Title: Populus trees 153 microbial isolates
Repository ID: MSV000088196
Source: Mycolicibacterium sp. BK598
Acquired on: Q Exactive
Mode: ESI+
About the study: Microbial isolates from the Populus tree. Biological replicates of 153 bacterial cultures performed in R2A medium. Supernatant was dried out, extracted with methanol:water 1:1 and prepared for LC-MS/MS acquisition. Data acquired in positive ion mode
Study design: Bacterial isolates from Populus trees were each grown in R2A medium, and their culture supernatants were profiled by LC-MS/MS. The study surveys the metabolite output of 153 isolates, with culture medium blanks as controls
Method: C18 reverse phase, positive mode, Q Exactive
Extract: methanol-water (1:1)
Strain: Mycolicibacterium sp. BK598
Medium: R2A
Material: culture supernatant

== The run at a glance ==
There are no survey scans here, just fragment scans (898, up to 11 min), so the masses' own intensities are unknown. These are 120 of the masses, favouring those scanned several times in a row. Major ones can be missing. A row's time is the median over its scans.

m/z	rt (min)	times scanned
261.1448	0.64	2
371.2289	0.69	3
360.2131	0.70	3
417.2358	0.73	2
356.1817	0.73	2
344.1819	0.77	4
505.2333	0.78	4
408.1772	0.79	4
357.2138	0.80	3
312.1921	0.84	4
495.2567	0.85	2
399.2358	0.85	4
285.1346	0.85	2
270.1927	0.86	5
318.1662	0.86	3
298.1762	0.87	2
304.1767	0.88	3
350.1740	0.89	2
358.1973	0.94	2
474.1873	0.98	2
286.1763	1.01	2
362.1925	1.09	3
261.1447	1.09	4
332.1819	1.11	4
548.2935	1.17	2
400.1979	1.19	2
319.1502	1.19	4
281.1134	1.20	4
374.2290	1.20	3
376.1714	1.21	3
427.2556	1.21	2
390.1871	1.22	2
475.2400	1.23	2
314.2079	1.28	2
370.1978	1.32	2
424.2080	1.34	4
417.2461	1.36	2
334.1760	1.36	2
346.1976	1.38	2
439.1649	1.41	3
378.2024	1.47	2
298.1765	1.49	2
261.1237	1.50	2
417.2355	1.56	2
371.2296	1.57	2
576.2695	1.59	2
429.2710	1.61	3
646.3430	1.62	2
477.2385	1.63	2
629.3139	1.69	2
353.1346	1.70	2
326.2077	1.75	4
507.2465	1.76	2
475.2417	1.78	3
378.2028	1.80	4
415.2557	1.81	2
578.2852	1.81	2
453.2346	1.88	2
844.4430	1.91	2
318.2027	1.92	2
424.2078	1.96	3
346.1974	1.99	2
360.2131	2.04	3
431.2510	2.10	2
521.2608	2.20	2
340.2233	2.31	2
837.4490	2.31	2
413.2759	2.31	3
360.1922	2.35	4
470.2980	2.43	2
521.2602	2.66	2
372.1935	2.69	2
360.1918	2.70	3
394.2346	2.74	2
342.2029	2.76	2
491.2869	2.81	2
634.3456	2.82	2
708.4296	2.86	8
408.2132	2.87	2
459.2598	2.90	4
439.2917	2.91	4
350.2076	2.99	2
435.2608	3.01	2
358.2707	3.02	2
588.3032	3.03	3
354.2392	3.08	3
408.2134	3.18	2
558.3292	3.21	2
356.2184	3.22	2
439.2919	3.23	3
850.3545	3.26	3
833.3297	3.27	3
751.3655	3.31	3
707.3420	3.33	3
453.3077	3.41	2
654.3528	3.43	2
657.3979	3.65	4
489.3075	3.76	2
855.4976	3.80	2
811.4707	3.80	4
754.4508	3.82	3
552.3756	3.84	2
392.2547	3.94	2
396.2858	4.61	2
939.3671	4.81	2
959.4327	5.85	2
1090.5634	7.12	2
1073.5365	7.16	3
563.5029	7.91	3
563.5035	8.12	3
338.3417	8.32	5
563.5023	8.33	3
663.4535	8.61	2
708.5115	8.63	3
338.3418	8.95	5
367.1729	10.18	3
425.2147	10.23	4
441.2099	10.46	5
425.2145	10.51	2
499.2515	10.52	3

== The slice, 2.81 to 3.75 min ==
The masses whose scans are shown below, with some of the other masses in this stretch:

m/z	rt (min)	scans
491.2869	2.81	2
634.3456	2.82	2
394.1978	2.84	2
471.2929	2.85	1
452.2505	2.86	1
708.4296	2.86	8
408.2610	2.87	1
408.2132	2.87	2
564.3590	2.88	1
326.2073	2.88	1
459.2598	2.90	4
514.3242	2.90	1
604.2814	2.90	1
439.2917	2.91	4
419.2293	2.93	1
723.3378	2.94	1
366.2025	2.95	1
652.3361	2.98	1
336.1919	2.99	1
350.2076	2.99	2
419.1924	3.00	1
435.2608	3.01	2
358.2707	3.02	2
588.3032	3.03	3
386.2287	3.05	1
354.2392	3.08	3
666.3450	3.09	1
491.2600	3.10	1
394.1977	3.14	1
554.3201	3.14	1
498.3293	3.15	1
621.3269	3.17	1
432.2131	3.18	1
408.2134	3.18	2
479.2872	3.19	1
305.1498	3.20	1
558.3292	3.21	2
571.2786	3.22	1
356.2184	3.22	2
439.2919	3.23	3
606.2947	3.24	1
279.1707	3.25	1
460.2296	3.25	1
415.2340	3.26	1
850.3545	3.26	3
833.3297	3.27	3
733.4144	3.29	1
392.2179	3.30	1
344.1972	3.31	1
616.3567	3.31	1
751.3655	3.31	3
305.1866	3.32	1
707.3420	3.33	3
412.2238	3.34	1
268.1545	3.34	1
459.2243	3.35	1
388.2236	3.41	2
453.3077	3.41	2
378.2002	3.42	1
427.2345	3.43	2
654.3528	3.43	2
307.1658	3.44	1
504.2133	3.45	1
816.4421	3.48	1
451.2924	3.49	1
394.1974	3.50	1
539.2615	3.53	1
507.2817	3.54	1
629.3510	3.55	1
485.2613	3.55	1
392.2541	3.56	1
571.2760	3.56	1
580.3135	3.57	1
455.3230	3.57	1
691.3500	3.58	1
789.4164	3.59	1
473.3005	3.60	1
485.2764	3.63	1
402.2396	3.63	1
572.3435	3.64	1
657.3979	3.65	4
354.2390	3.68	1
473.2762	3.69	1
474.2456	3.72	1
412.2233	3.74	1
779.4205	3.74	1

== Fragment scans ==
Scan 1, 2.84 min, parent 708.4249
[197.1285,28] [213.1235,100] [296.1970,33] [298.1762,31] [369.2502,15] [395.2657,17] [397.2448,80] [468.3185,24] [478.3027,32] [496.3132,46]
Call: Not annotated.

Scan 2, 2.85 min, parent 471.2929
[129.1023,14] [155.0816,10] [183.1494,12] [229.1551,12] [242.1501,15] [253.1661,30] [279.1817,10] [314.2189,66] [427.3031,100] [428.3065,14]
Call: Precursor loses CO2 to 427.3031. Low-mass fragments fit 155.0816 C7H11N2O2+. Formula candidates: C21H39N6O6+, score 0.24.

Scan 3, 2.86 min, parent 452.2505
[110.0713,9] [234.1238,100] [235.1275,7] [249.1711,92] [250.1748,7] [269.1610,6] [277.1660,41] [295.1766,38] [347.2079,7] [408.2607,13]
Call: Tentative composition C21H34N5O6+. (p = 0.60).
Peak formulas, by exact mass:
110.0713 = C5H8N3+
234.1238 = C12H16N3O2+
249.1711 = C13H21N4O+
269.1610 = C12H21N4O3+
277.1660 = C14H21N4O2+
295.1766 = C14H23N4O3+
347.2079 = C18H27N4O3+
408.2607 = C20H34N5O4+ loss of CO2

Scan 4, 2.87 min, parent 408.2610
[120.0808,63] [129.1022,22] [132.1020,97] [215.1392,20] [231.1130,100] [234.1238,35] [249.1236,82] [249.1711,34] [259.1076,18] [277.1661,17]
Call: Ion C20H34N5O4+, likely [M+H]+ of C20H33N5O4; structure open. This scan alone may not settle the call. (p = 0.80).
Peak formulas, by exact mass:
132.1020 = C6H14NO2+
215.1392 = C10H19N2O3+
231.1130 = C13H15N2O2+
234.1238 = C12H16N3O2+
249.1236 = C13H17N2O3+
249.1711 = C13H21N4O+
277.1661 = C14H21N4O2+

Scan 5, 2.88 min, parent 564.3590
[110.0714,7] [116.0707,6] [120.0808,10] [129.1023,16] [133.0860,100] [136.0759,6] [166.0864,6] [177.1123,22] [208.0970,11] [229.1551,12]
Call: [M+NH4]+ of C24H50O13, probably dodecaethylene glycol, OCCOCCOCCOCCOCCOCCOCCOCCOCCOCCOCCOCCO. (p = 0.83). Likely class: Organooxygen compounds.
Peak formulas, by exact mass:
133.0860 = C6H13O3+
166.0864 = C9H12NO2+
177.1123 = C8H17O4+
208.0970 = C11H14NO3+
Ranked candidates for C24H50O13 [M+NH4]+:
0.83 dodecaethylene glycol, OCCOCCOCCOCCOCCOCCOCCOCCOCCOCCOCCOCCO
0.06 OCCOCCOCCOCCOCCOCCCCOCCOCCOCCOCCOCCOO
0.11 something else

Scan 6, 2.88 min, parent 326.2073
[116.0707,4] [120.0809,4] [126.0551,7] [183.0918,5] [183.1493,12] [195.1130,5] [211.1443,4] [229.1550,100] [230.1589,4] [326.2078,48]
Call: Ion C16H28N3O4+, likely [M+H]+ of C16H27N3O4; structure open. (p = 0.97). Likely class: Polypeptides.
Peak formulas, by exact mass:
116.0707 = C5H10NO2+
126.0551 = C6H8NO2+
183.1493 = C10H19N2O+
195.1130 = C10H15N2O2+
211.1443 = C11H19N2O2+
229.1550 = C11H21N2O3+ loss of C5H7NO
326.2078 = C16H28N3O4+ precursor
Ranked candidates for C16H27N3O4 [M+H]+:
0.20 Pro-Ile-Pro, CCC(C)C(NC(=O)C1CCCN1)C(=O)N1CCCC1C(=O)O
0.11 Pro-Pro-Ile, CCC(C)C(NC(=O)C1CCCN1C(=O)C1CCCN1)C(=O)O
0.08 Pro-Leu-Pro, CC(C)CC(NC(=O)C1CCCN1)C(=O)N1CCCC1C(=O)O
0.05 Pro-Pro-Leu, CC(C)CC(NC(=O)C1CCCN1C(=O)C1CCCN1)C(=O)O
0.56 something else

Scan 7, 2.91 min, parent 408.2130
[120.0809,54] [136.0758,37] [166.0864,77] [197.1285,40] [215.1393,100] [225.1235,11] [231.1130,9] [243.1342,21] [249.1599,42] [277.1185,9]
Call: [M+H]+ of C20H29N3O6; a weak lead is Glu-Leu-Phe, CC(C)CC(NC(=O)C(N)CCC(=O)O)C(=O)NC(Cc1ccccc1)C(=O)O or something close to it. (p = 0.52). Likely class: Polypeptides.
Peak formulas, by exact mass:
136.0758 = C8H10NO+
166.0864 = C9H12NO2+
197.1285 = C10H17N2O2+
215.1393 = C10H19N2O3+
225.1235 = C11H17N2O3+
231.1130 = C13H15N2O2+
243.1342 = C11H19N2O4+
249.1599 = C14H21N2O2+
277.1185 = C14H17N2O4+
Ranked candidates for C20H29N3O6 [M+H]+:
0.27 Glu-Leu-Phe, CC(C)CC(NC(=O)C(N)CCC(=O)O)C(=O)NC(Cc1ccccc1)C(=O)O
0.73 something else

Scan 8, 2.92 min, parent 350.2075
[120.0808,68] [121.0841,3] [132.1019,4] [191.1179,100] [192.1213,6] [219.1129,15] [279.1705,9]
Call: [M+H]+ of C18H27N3O4; a weak lead is Ala-Phe-Leu, CC(C)CC(NC(=O)C(Cc1ccccc1)NC(=O)C(C)N)C(=O)O or something close to it. (p = 0.51).
Peak formulas, by exact mass:
132.1019 = C6H14NO2+
191.1179 = C11H15N2O+
219.1129 = C12H15N2O2+
279.1705 = C15H23N2O3+ loss of C3H5NO
Ranked candidates for C18H27N3O4 [M+H]+:
0.11 Ala-Phe-Leu, CC(C)CC(NC(=O)C(Cc1ccccc1)NC(=O)C(C)N)C(=O)O
0.06 Ala-Phe-Ile, CCC(C)C(NC(=O)C(Cc1ccccc1)NC(=O)C(C)N)C(=O)O
0.83 something else

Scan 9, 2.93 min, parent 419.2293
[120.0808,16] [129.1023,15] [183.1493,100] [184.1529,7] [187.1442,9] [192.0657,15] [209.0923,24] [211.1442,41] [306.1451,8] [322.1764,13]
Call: Ion C21H31N4O5+, likely [M+H]+ of C21H30N4O5; structure open. (p = 0.79).
Peak formulas, by exact mass:
183.1493 = C10H19N2O+
187.1442 = C9H19N2O2+
192.0657 = C10H10NO3+
209.0923 = C10H13N2O3+
211.1442 = C11H19N2O2+
306.1451 = C15H20N3O4+
322.1764 = C16H24N3O4+ loss of C5H7NO
Ranked candidates for C21H30N4O5 [M+H]+:
0.11 CCC(C)C(NC(=O)C1CCCN1)C(=O)NC(CC(=O)c1ccccc1N)C(=O)O (in silico)
0.07 CC(C)CC(N)C(=O)N1CCCC1C(=O)NC(CC(=O)c1ccccc1N)C(=O)O (in silico)
0.82 something else

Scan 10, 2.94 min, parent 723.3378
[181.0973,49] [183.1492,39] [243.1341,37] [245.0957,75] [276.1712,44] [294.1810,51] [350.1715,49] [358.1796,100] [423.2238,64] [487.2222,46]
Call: Ion C33H51N6O10S+, likely [M+H]+ of C33H50N6O10S; structure open. (p = 0.76).
Peak formulas, by exact mass:
181.0973 = C9H13N2O2+
183.1492 = C10H19N2O+
243.1341 = C11H19N2O4+
276.1712 = C15H22N3O2+
294.1810 = C15H24N3O3+
350.1715 = C17H24N3O5+
487.2222 = C21H35N4O7S+

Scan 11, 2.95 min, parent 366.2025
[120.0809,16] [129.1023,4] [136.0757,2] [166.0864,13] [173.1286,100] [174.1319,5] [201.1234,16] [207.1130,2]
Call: [M+H]+ of C18H27N3O5; a weak lead is Thr-Val-Phe, CC(C)C(NC(=O)C(N)C(C)O)C(=O)NC(Cc1ccccc1)C(=O)O or something close to it. (p = 0.53). Likely class: Polypeptides.
Peak formulas, by exact mass:
166.0864 = C9H12NO2+
173.1286 = C8H17N2O2+
201.1234 = C9H17N2O3+
Ranked candidates for C18H27N3O5 [M+H]+:
0.48 Thr-Val-Phe, CC(C)C(NC(=O)C(N)C(C)O)C(=O)NC(Cc1ccccc1)C(=O)O
0.52 something else

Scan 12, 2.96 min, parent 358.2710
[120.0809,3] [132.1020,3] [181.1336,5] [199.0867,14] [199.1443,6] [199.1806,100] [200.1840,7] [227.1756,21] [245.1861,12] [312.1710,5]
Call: Ion C18H36N3O4+, likely [M+H]+ of C18H35N3O4; structure open. (p = 0.97).
Peak formulas, by exact mass:
181.1336 = C10H17N2O+
199.1443 = C10H19N2O2+
199.1806 = C11H23N2O+
227.1756 = C12H23N2O2+
245.1861 = C12H25N2O3+
Ranked candidates for C18H35N3O4 [M+H]+:
0.17 Leu-leu-leu, CC(C)CC(N)C(=O)NC(CC(C)C)C(=O)NC(CC(C)C)C(=O)O
0.03 Ile-Ile-Ile, CCC(C)C(N)C(=O)NC(C(=O)NC(C(=O)O)C(C)CC)C(C)CC
0.80 something else

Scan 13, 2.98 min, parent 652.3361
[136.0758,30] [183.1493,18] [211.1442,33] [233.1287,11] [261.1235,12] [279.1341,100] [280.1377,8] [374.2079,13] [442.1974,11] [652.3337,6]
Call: [M+H]+ of C34H45N5O8; a weak lead is CC(C)CC(N)C(=O)N1CCCC1C(=O)NC(Cc1ccc(O)cc1)C(=O)N1CCCC1C(=O)NC(Cc1ccc(O)cc1)C(=O)O or something close to it. (p = 0.51).
Peak formulas, by exact mass:
136.0758 = C8H10NO+
183.1493 = C10H19N2O+
211.1442 = C11H19N2O2+
233.1287 = C13H17N2O2+
261.1235 = C14H17N2O3+
279.1341 = C14H19N2O4+
374.2079 = C20H28N3O4+
442.1974 = C23H28N3O6+
652.3337 = C34H46N5O8+ precursor
Ranked candidates for C34H45N5O8 [M+H]+:
0.24 CC(C)CC(N)C(=O)N1CCCC1C(=O)NC(Cc1ccc(O)cc1)C(=O)N1CCCC1C(=O)NC(Cc1ccc(O)cc1)C(=O)O
0.04 CCC(C)C(N)C(=O)N1CCCC1C(=O)NC(Cc1ccc(O)cc1)C(=O)N1CCCC1C(=O)NC(Cc1ccc(O)cc1)C(=O)O (in silico)
0.72 something else

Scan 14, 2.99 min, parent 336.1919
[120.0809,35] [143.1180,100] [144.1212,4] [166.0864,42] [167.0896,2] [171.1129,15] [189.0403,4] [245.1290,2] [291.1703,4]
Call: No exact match. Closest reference: Valylphenylalanine, CC(C)C(N)C(=O)NC(Cc1ccccc1)C(=O)O ([M+H]+ 265.1547), shifted by +71.0371 (+C3H5NO). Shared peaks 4, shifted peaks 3. That gives C17H25N3O4 ([M+H]+). The scaffold is a hypothesis.
Peak formulas, by exact mass:
143.1180 = C7H15N2O+
166.0864 = C9H12NO2+

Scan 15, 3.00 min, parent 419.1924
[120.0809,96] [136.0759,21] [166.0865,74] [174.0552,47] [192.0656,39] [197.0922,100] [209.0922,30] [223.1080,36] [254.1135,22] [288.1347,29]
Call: Tentative composition C20H27N4O6+. Another ion of the same compound would help confirm this. (p = 0.60).
Peak formulas, by exact mass:
136.0759 = C8H10NO+
166.0865 = C9H12NO2+
174.0552 = C10H8NO2+
192.0656 = C10H10NO3+
197.0922 = C9H13N2O3+
209.0922 = C10H13N2O3+
223.1080 = C11H15N2O3+
254.1135 = C11H16N3O4+
288.1347 = C15H18N3O3+

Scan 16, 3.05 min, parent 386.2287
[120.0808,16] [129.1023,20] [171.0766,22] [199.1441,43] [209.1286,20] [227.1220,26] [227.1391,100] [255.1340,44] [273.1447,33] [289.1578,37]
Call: Ion C18H32N3O6+, likely [M+H]+ of C18H31N3O6; structure open. (p = 0.73).
Peak formulas, by exact mass:
171.0766 = C7H11N2O3+
199.1441 = C10H19N2O2+
209.1286 = C11H17N2O2+
227.1391 = C11H19N2O3+
255.1340 = C12H19N2O4+
273.1447 = C12H21N2O5+

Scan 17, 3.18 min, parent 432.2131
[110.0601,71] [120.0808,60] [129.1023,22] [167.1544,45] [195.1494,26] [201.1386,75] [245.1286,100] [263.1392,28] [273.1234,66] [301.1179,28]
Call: Tentative composition C22H30N3O6+. (p = 0.50).
Peak formulas, by exact mass:
110.0601 = C6H8NO+
167.1544 = C10H19N2+
195.1494 = C11H19N2O+
201.1386 = C13H17N2+
245.1286 = C14H17N2O2+
263.1392 = C14H19N2O3+
273.1234 = C15H17N2O3+
301.1179 = C16H17N2O4+

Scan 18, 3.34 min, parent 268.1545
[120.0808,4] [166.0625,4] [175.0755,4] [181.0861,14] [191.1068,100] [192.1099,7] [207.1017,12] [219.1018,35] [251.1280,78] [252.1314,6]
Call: Ion C14H22NO4+, likely [M+NH4]+ of C14H18O4; structure open. (p = 0.72).
Peak formulas, by exact mass:
181.0861 = C10H13O3+ loss of C4H9NO
191.1068 = C12H15O2+ loss of C2H7NO2
207.1017 = C12H15O3+ loss of C2H7NO
219.1018 = C13H15O3+
251.1280 = C14H19O4+ loss of NH3
Ranked candidates for C14H18O4 [M+NH4]+:
0.32 6-hydroxy-8-methoxy-4,4,5,7-tetramethyl-3H-chromen-2-one, COc1c(C)c(O)c(C)c2c1OC(=O)CC2(C)C
0.68 something else

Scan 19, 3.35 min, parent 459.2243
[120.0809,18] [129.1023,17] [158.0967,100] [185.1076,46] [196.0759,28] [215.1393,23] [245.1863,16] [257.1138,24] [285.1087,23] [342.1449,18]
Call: Ion C23H31N4O6+, likely [M+H]+ of C23H30N4O6; structure open. This scan alone may not settle the call. (p = 0.82).
Peak formulas, by exact mass:
158.0967 = C11H12N+
185.1076 = C12H13N2+
196.0759 = C13H10NO+
215.1393 = C10H19N2O3+
245.1863 = C12H25N2O3+
257.1138 = C11H17N2O5+
285.1087 = C12H17N2O6+
342.1449 = C18H20N3O4+

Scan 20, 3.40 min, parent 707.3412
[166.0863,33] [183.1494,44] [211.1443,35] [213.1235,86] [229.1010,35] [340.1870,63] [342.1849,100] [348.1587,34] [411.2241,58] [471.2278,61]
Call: Ion C33H51N6O9S+, likely [M+H]+ of C33H50N6O9S; structure open. (p = 0.98). Likely class: Polypeptides.
Peak formulas, by exact mass:
166.0863 = C9H12NO2+
183.1494 = C10H19N2O+
211.1443 = C11H19N2O2+
213.1235 = C10H17N2O3+
340.1870 = C16H26N3O5+
411.2241 = C19H31N4O6+
471.2278 = C21H35N4O6S+
Ranked candidates for C33H50N6O9S [M+H]+:
0.10 CSCCC(N)C(=O)N1CCCC1C(=O)NC(CC(C)C)C(=O)NC(CCC(=O)O)C(=O)NC(C)C(=O)NC(Cc1ccccc1)C(=O)O (in silico)
0.90 something else

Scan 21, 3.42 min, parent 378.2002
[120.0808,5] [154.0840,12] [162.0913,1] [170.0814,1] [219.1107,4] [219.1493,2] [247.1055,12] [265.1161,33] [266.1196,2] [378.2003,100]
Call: Ion C17H29N3NaO5+, likely [M+Na]+ of C17H29N3O5; structure open. (p = 0.98).
Peak formulas, by exact mass:
154.0840 = C6H13NNaO2+
219.1107 = C10H16N2NaO2+
219.1493 = C13H19N2O+
247.1055 = C11H16N2NaO3+
265.1161 = C11H18N2NaO4+
378.2003 = C17H29N3NaO5+ precursor
Ranked candidates for C17H29N3O5 [M+Na]+:
0.05 CC(C)CC(NC(=O)C(CC(C)C)NC(=O)C1CCC(=O)N1)C(=O)O (in silico)
0.04 CCC(C)C(NC(=O)C1CCC(=O)N1)C(=O)NC(CC(C)C)C(=O)O (in silico)
0.03 CCC(C)C(NC(=O)C(NC(=O)C1CCC(=O)N1)C(C)CC)C(=O)O (in silico)
0.03 CCC(C)C(NC(=O)C(CC(C)C)NC(=O)C1CCC(=O)N1)C(=O)O (in silico)
0.85 something else

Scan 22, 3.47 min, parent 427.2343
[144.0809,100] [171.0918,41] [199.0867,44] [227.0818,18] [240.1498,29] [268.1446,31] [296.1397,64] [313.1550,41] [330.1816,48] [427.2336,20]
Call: Ion C23H31N4O4+, likely [M+H]+ of C23H30N4O4; structure open. (p = 0.98). Likely class: Carboxylic acids and derivatives.
Peak formulas, by exact mass:
144.0809 = C10H10N+
171.0918 = C11H11N2+
199.0867 = C12H11N2O+
227.0818 = C13H11N2O2+
240.1498 = C15H18N3+
268.1446 = C16H18N3O+
296.1397 = C17H18N3O2+
313.1550 = C18H21N2O3+
330.1816 = C18H24N3O3+ loss of C5H7NO
427.2336 = C23H31N4O4+ precursor

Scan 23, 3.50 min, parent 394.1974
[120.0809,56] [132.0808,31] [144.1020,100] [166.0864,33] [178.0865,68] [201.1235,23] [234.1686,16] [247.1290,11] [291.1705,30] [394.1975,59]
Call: Ion C19H28N3O6+, likely [M+H]+ of C19H27N3O6; structure open. (p = 0.98).
Peak formulas, by exact mass:
132.0808 = C9H10N+
144.1020 = C7H14NO2+
166.0864 = C9H12NO2+
178.0865 = C10H12NO2+
201.1235 = C9H17N2O3+
247.1290 = C10H19N2O5+
291.1705 = C16H23N2O3+
394.1975 = C19H28N3O6+ precursor

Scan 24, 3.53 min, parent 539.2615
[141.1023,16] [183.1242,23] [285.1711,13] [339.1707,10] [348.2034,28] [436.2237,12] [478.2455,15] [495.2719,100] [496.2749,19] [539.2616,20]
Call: Ion C27H35N6O6+, likely [M+H]+ of C27H34N6O6; structure open. (p = 0.95). Likely class: Carboxylic acids and derivatives.
Peak formulas, by exact mass:
141.1023 = C7H13N2O+
183.1242 = C8H15N4O+
285.1711 = C16H21N4O+
339.1707 = C20H23N2O3+
348.2034 = C17H26N5O3+
436.2237 = C25H30N3O4+
478.2455 = C26H32N5O4+ loss of CH3NO2
495.2719 = C26H35N6O4+ loss of CO2
539.2616 = C27H35N6O6+ precursor

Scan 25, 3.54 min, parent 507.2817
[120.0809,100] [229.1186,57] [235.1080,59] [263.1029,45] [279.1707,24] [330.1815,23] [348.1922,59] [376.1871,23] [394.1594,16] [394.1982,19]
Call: Ion C25H39N4O7+, likely [M+H]+ of C25H38N4O7; structure open. (p = 1.00). Likely class: Polypeptides.
Peak formulas, by exact mass:
229.1186 = C10H17N2O4+
235.1080 = C12H15N2O3+
263.1029 = C13H15N2O4+
279.1707 = C15H23N2O3+
330.1815 = C18H24N3O3+
348.1922 = C18H26N3O4+
376.1871 = C19H26N3O5+
394.1982 = C19H28N3O6+

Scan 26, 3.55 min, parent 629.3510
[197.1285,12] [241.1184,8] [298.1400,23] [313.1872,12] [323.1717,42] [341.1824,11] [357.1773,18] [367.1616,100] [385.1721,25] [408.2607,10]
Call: Tentative composition C28H49N6O10+. (p = 0.65).
Peak formulas, by exact mass:
197.1285 = C10H17N2O2+
241.1184 = C11H17N2O4+
298.1400 = C13H20N3O5+
323.1717 = C15H23N4O4+
341.1824 = C15H25N4O5+
385.1721 = C16H25N4O7+

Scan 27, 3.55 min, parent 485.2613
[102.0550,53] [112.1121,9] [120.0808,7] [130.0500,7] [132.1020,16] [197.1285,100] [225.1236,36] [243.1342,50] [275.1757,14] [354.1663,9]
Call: Composition C22H37N4O8+; not identified further. (p = 0.95).
Peak formulas, by exact mass:
102.0550 = C4H8NO2+
112.1121 = C7H14N+
130.0500 = C5H8NO3+
132.1020 = C6H14NO2+
197.1285 = C10H17N2O2+
225.1236 = C11H17N2O3+
243.1342 = C11H19N2O4+
275.1757 = C16H23N2O2+
354.1663 = C16H24N3O6+

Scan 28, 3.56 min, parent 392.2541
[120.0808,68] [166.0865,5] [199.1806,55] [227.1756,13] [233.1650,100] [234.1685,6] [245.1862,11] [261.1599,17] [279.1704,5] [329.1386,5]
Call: [M+H]+ of C21H33N3O4; a weak lead is Phe-Leu-Leu, CC(C)CC(NC(=O)C(CC(C)C)NC(=O)C(N)Cc1ccccc1)C(=O)O or something close to it. (p = 0.53). Likely class: Polypeptides.
Peak formulas, by exact mass:
166.0865 = C9H12NO2+
199.1806 = C11H23N2O+
227.1756 = C12H23N2O2+
233.1650 = C14H21N2O+
245.1862 = C12H25N2O3+
261.1599 = C15H21N2O2+
279.1704 = C15H23N2O3+
Ranked candidates for C21H33N3O4 [M+H]+:
0.34 Phe-Leu-Leu, CC(C)CC(NC(=O)C(CC(C)C)NC(=O)C(N)Cc1ccccc1)C(=O)O
0.14 Phe-Leu-Ile, CCC(C)C(NC(=O)C(CC(C)C)NC(=O)C(N)Cc1ccccc1)C(=O)O
0.08 Phe-Ile-Leu, CCC(C)C(NC(=O)C(N)Cc1ccccc1)C(=O)NC(CC(C)C)C(=O)O
0.05 Phe-Ile-Ile, CCC(C)C(NC(=O)C(NC(=O)C(N)Cc1ccccc1)C(C)CC)C(=O)O
0.39 something else

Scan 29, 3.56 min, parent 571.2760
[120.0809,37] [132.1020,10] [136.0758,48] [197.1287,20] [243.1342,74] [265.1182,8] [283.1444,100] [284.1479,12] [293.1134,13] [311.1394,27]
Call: Ion C29H39N4O8+, likely [M+H]+ of C29H38N4O8; structure open. (p = 1.00). Likely class: Polypeptides.
Peak formulas, by exact mass:
132.1020 = C6H14NO2+
136.0758 = C8H10NO+
197.1287 = C10H17N2O2+
243.1342 = C11H19N2O4+
265.1182 = C13H17N2O4+
283.1444 = C17H19N2O2+
293.1134 = C14H17N2O5+
311.1394 = C18H19N2O3+
Ranked candidates for C29H38N4O8 [M+H]+:
0.07 CC(C)CC(NC(=O)C(CCC(=O)O)NC(=O)C(Cc1ccc(O)cc1)NC(=O)C(N)Cc1ccccc1)C(=O)O (in silico)
0.06 CCC(C)C(NC(=O)C(CCC(=O)O)NC(=O)C(Cc1ccc(O)cc1)NC(=O)C(N)Cc1ccccc1)C(=O)O (in silico)
0.87 something else

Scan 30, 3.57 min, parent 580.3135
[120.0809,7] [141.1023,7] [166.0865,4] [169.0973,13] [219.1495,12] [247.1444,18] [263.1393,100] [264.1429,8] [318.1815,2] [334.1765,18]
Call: Ion C31H42N5O6+, likely [M+H]+ of C31H41N5O6; structure open. (p = 1.00). Likely class: Polypeptides.
Peak formulas, by exact mass:
141.1023 = C7H13N2O+
169.0973 = C8H13N2O2+
219.1495 = C13H19N2O+
247.1444 = C14H19N2O2+
263.1393 = C14H19N2O3+
334.1765 = C17H24N3O4+
Ranked candidates for C31H41N5O6 [M+H]+:
0.21 CC(NC(=O)C(NC(=O)C(N)Cc1ccccc1)C(C)C)C(=O)N1CCCC1C(=O)NC(Cc1ccccc1)C(=O)O (in silico)
0.79 something else

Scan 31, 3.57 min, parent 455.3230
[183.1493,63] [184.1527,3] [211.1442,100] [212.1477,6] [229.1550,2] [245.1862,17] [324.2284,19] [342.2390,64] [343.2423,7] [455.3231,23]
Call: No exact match. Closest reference: diprotin A, CCC(C)C(N)C(=O)N1CCCC1C(=O)NC(C(=O)O)C(C)CC ([M+H]+ 342.2387), shifted by +113.0841 (+C6H11NO). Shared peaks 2, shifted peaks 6. Formula C23H42N4O5, [M+H]+. Treat the relationship as a lead only.
Peak formulas, by exact mass:
183.1493 = C10H19N2O+
211.1442 = C11H19N2O2+
229.1550 = C11H21N2O3+
245.1862 = C12H25N2O3+
324.2284 = C17H30N3O3+
342.2390 = C17H32N3O4+
455.3231 = C23H43N4O5+ precursor

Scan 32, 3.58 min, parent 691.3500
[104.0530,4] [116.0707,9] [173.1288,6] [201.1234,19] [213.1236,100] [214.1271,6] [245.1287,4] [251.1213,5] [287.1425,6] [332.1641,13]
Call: Tentative composition C33H51N6O8S+. (p = 0.89). Likely class: Polypeptides.
Peak formulas, by exact mass:
104.0530 = C4H10NS+
116.0707 = C5H10NO2+
173.1288 = C8H17N2O2+
201.1234 = C9H17N2O3+
213.1236 = C10H17N2O3+
245.1287 = C14H17N2O2+
251.1213 = C13H19N2OS+

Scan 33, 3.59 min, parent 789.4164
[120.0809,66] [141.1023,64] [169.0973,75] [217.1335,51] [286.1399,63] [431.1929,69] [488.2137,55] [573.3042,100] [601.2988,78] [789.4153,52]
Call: Tentative composition C37H57N8O11+. (p = 0.65).
Peak formulas, by exact mass:
141.1023 = C7H13N2O+
169.0973 = C8H13N2O2+
217.1335 = C13H17N2O+
286.1399 = C12H20N3O5+
601.2988 = C29H41N6O8+
789.4153 = C37H57N8O11+ precursor

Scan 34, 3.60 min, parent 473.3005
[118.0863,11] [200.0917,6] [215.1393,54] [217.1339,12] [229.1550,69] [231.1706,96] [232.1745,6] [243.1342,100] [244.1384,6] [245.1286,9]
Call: Low-mass fragments fit 118.0863 C5H12NO2+. Formula candidates: C27H41N2O5+, score 0.44.

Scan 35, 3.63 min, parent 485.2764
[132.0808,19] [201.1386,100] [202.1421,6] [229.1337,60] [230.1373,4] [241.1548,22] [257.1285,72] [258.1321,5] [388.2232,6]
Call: Ion C26H37N4O5+, likely [M+H]+ of C26H36N4O5; structure open. (p = 0.95). Likely class: Carboxylic acids and derivatives.
Peak formulas, by exact mass:
132.0808 = C9H10N+
201.1386 = C13H17N2+
229.1337 = C14H17N2O+
241.1548 = C12H21N2O3+
257.1285 = C15H17N2O2+
388.2232 = C21H30N3O4+ loss of C5H7NO

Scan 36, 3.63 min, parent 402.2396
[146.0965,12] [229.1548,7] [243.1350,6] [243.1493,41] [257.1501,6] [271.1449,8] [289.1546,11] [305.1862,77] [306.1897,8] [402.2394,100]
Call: Low-mass fragments fit 146.0965 C10H12N+. Formula candidates: C22H32N3O4+, score 0.12.

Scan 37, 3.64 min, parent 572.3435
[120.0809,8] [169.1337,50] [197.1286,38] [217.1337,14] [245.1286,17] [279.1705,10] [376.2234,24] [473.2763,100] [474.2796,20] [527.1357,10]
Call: [M+H]+ of C30H45N5O6; a weak lead is CC(C)CC(NC(=O)C(Cc1ccccc1)NC(=O)C1CCCN1C(=O)C1CCCN1C(=O)C(N)C(C)C)C(=O)O or something close to it. (p = 0.55). Likely class: Polypeptides.
Peak formulas, by exact mass:
169.1337 = C9H17N2O+
197.1286 = C10H17N2O2+
217.1337 = C13H17N2O+
245.1286 = C14H17N2O2+
279.1705 = C15H23N2O3+
376.2234 = C20H30N3O4+
473.2763 = C25H37N4O5+ loss of C5H9NO

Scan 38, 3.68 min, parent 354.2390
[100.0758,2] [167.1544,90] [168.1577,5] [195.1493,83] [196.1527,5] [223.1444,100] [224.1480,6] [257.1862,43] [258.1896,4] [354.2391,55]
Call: Ion C18H32N3O4+, likely [M+H]+ of C18H31N3O4; structure open. (p = 0.92). Likely class: Carboxylic acids and derivatives.
Peak formulas, by exact mass:
167.1544 = C10H19N2+
195.1493 = C11H19N2O+
223.1444 = C12H19N2O2+
257.1862 = C13H25N2O3+ loss of C5H7NO
354.2391 = C18H32N3O4+ precursor

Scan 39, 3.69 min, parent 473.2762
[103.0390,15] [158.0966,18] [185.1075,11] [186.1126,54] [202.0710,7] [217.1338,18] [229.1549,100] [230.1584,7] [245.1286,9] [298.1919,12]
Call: Ion C25H37N4O5+, likely [M+H]+ of C25H36N4O5; structure open. (p = 0.77).
Peak formulas, by exact mass:
103.0390 = C4H7O3+
158.0966 = C11H12N+
185.1075 = C12H13N2+
186.1126 = C9H16NO3+
202.0710 = C8H12NO5+
217.1338 = C13H17N2O+
229.1549 = C11H21N2O3+
245.1286 = C14H17N2O2+
298.1919 = C18H24N3O+

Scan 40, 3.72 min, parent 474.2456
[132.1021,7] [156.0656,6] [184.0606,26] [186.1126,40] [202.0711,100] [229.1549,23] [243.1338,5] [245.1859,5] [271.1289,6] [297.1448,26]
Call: Low-mass fragments fit 156.0656 C7H10NO3+, 132.1021 C6H14NO2+.

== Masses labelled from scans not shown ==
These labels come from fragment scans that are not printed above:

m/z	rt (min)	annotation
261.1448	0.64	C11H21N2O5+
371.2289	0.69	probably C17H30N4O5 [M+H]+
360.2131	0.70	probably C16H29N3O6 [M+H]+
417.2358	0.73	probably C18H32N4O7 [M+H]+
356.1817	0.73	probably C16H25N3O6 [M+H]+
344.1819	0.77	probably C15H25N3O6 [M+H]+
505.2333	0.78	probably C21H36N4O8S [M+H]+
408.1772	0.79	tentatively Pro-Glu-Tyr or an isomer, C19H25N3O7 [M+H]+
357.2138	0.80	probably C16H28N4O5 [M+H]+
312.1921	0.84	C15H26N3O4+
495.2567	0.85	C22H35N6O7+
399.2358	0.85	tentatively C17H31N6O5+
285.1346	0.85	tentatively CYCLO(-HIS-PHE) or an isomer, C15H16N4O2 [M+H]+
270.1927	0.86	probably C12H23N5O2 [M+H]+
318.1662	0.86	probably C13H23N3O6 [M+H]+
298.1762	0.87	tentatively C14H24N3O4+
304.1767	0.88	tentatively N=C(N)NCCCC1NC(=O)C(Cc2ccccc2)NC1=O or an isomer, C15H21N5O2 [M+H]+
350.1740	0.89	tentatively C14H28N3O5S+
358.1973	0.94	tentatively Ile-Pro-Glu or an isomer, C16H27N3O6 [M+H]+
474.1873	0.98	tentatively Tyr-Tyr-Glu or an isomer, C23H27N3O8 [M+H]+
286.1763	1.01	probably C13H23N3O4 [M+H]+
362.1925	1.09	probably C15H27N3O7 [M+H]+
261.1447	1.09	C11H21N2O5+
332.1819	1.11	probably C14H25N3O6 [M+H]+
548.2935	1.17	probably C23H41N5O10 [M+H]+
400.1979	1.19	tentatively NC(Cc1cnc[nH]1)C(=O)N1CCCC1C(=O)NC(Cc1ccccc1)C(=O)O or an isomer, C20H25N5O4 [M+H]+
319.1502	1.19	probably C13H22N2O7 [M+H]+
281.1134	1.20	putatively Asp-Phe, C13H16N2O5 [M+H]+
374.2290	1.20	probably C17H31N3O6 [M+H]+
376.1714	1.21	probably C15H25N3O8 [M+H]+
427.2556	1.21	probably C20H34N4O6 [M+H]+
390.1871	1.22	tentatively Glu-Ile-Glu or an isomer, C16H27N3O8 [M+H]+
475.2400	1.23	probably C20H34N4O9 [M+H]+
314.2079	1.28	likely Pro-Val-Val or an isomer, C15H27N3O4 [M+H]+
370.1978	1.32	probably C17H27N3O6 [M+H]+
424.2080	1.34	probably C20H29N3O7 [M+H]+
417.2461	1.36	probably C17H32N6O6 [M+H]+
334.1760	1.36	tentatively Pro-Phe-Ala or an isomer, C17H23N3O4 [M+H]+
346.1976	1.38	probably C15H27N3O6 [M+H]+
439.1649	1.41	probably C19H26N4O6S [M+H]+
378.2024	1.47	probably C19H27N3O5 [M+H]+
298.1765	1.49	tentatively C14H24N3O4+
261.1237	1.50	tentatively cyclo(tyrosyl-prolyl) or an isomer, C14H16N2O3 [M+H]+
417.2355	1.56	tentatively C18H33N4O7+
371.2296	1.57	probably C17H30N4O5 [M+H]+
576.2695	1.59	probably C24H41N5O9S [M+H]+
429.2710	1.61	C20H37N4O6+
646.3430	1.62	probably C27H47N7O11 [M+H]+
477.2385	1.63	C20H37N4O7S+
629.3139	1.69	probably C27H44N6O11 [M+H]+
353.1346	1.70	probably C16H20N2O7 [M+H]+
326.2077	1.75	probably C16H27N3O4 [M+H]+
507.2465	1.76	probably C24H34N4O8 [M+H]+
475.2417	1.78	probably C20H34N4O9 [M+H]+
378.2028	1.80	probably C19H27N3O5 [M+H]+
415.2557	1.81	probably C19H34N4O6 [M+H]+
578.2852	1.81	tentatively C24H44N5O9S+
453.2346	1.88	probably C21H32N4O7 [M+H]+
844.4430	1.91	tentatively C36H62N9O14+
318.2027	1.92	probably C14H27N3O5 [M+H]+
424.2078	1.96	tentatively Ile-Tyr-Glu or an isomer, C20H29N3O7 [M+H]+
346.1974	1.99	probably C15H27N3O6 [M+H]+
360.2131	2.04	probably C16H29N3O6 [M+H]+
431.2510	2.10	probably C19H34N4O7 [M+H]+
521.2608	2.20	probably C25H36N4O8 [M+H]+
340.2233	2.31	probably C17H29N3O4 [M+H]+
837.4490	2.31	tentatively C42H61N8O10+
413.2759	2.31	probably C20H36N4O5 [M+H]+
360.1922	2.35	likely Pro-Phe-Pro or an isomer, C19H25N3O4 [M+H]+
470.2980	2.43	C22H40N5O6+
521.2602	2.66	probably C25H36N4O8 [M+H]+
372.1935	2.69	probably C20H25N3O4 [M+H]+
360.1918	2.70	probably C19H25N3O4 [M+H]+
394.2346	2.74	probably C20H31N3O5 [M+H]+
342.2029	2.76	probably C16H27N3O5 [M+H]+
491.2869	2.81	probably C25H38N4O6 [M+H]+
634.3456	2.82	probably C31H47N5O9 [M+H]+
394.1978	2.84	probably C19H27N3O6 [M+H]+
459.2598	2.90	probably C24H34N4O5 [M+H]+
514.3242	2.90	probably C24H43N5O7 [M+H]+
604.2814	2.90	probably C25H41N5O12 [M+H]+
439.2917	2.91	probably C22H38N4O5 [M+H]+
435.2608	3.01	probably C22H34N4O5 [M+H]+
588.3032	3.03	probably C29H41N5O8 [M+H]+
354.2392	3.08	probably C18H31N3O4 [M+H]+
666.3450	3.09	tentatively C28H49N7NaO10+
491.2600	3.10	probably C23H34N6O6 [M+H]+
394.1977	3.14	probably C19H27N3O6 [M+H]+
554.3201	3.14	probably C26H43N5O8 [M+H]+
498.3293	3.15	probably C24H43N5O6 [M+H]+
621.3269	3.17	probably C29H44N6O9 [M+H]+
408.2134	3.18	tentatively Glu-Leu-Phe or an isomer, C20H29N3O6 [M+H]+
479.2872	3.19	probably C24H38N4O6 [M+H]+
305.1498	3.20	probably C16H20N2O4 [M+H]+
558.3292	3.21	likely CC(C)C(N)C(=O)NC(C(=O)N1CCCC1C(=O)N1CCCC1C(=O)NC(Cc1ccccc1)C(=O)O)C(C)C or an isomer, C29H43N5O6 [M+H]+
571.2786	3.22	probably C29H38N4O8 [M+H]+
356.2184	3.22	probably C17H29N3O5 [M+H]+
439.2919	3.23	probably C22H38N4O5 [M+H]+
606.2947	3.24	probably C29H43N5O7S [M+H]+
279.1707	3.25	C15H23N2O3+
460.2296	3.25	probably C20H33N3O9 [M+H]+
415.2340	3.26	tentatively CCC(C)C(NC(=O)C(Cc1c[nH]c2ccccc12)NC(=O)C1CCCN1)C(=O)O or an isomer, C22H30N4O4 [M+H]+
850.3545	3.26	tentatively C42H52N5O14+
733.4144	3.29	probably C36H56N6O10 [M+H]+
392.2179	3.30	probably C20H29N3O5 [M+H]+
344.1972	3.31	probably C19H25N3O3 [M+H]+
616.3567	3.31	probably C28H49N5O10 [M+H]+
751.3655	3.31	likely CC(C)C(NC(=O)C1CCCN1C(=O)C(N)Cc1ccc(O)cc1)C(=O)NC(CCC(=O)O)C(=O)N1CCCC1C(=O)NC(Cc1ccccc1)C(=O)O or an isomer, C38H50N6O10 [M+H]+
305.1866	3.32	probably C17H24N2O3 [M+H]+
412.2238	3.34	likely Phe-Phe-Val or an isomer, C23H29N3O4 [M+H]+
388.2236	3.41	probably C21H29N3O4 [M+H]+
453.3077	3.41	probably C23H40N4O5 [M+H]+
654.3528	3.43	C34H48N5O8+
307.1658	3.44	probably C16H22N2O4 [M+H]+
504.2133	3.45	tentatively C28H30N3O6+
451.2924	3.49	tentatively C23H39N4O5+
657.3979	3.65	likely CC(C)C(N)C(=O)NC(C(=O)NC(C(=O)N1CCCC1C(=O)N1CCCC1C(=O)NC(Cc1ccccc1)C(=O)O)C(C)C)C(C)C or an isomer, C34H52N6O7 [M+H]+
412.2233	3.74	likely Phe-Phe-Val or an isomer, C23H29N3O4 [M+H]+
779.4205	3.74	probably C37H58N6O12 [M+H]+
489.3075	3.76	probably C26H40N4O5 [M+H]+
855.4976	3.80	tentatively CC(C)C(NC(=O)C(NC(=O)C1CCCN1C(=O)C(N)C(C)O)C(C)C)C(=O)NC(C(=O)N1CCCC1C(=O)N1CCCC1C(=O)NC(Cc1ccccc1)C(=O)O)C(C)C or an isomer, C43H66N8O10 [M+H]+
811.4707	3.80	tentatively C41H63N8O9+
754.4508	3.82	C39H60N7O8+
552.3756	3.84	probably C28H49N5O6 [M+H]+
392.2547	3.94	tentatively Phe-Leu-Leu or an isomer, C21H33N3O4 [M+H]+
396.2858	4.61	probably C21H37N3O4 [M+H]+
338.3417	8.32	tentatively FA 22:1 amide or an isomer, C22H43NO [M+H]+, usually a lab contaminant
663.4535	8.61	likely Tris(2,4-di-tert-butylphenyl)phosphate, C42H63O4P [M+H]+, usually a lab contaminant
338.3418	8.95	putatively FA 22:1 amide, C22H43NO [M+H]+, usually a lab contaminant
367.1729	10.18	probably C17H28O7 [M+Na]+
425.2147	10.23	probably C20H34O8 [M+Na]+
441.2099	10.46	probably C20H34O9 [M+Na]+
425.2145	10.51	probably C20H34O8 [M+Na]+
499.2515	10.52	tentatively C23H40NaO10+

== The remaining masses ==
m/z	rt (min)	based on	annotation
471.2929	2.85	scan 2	no label
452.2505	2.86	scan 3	tentatively C21H34N5O6+
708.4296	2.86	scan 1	no label
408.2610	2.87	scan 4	probably C20H33N5O4 [M+H]+
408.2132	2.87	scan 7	tentatively Glu-Leu-Phe or an isomer, C20H29N3O6 [M+H]+
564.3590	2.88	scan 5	likely dodecaethylene glycol, C24H50O13 [M+NH4]+, usually a lab contaminant
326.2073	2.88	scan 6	probably C16H27N3O4 [M+H]+
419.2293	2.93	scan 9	probably C21H30N4O5 [M+H]+
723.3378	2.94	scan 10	probably C33H50N6O10S [M+H]+
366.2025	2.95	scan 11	tentatively Thr-Val-Phe or an isomer, C18H27N3O5 [M+H]+
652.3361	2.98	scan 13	tentatively CC(C)CC(N)C(=O)N1CCCC1C(=O)NC(Cc1ccc(O)cc1)C(=O)N1CCCC1C(=O)NC(Cc1ccc(O)cc1)C(=O)O or an isomer, C34H45N5O8 [M+H]+
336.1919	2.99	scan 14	probably C17H25N3O4 [M+H]+
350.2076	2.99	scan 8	tentatively Ala-Phe-Leu or an isomer, C18H27N3O4 [M+H]+
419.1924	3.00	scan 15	tentatively C20H27N4O6+
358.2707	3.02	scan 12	probably C18H35N3O4 [M+H]+
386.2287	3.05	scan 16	probably C18H31N3O6 [M+H]+
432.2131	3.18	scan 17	tentatively C22H30N3O6+
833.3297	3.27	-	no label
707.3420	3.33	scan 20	probably C33H50N6O9S [M+H]+
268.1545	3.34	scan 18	probably C14H18O4 [M+NH4]+
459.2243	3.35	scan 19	probably C23H30N4O6 [M+H]+
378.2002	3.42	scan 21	probably C17H29N3O5 [M+Na]+
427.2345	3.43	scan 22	probably C23H30N4O4 [M+H]+
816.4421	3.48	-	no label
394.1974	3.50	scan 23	probably C19H27N3O6 [M+H]+
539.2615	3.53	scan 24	probably C27H34N6O6 [M+H]+
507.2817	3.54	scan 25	probably C25H38N4O7 [M+H]+
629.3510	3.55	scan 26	tentatively C28H49N6O10+
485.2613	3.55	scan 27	C22H37N4O8+
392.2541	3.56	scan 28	tentatively Phe-Leu-Leu or an isomer, C21H33N3O4 [M+H]+
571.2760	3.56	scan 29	probably C29H38N4O8 [M+H]+
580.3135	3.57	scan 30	probably C31H41N5O6 [M+H]+
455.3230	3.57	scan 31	probably C23H42N4O5 [M+H]+
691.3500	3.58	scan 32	tentatively C33H51N6O8S+
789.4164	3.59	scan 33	tentatively C37H57N8O11+
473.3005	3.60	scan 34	no label
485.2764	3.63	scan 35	probably C26H36N4O5 [M+H]+
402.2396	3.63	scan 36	no label
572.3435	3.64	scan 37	tentatively CC(C)CC(NC(=O)C(Cc1ccccc1)NC(=O)C1CCCN1C(=O)C1CCCN1C(=O)C(N)C(C)C)C(=O)O or an isomer, C30H45N5O6 [M+H]+
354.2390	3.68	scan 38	probably C18H31N3O4 [M+H]+
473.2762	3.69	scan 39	probably C25H36N4O5 [M+H]+
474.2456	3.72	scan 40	no label
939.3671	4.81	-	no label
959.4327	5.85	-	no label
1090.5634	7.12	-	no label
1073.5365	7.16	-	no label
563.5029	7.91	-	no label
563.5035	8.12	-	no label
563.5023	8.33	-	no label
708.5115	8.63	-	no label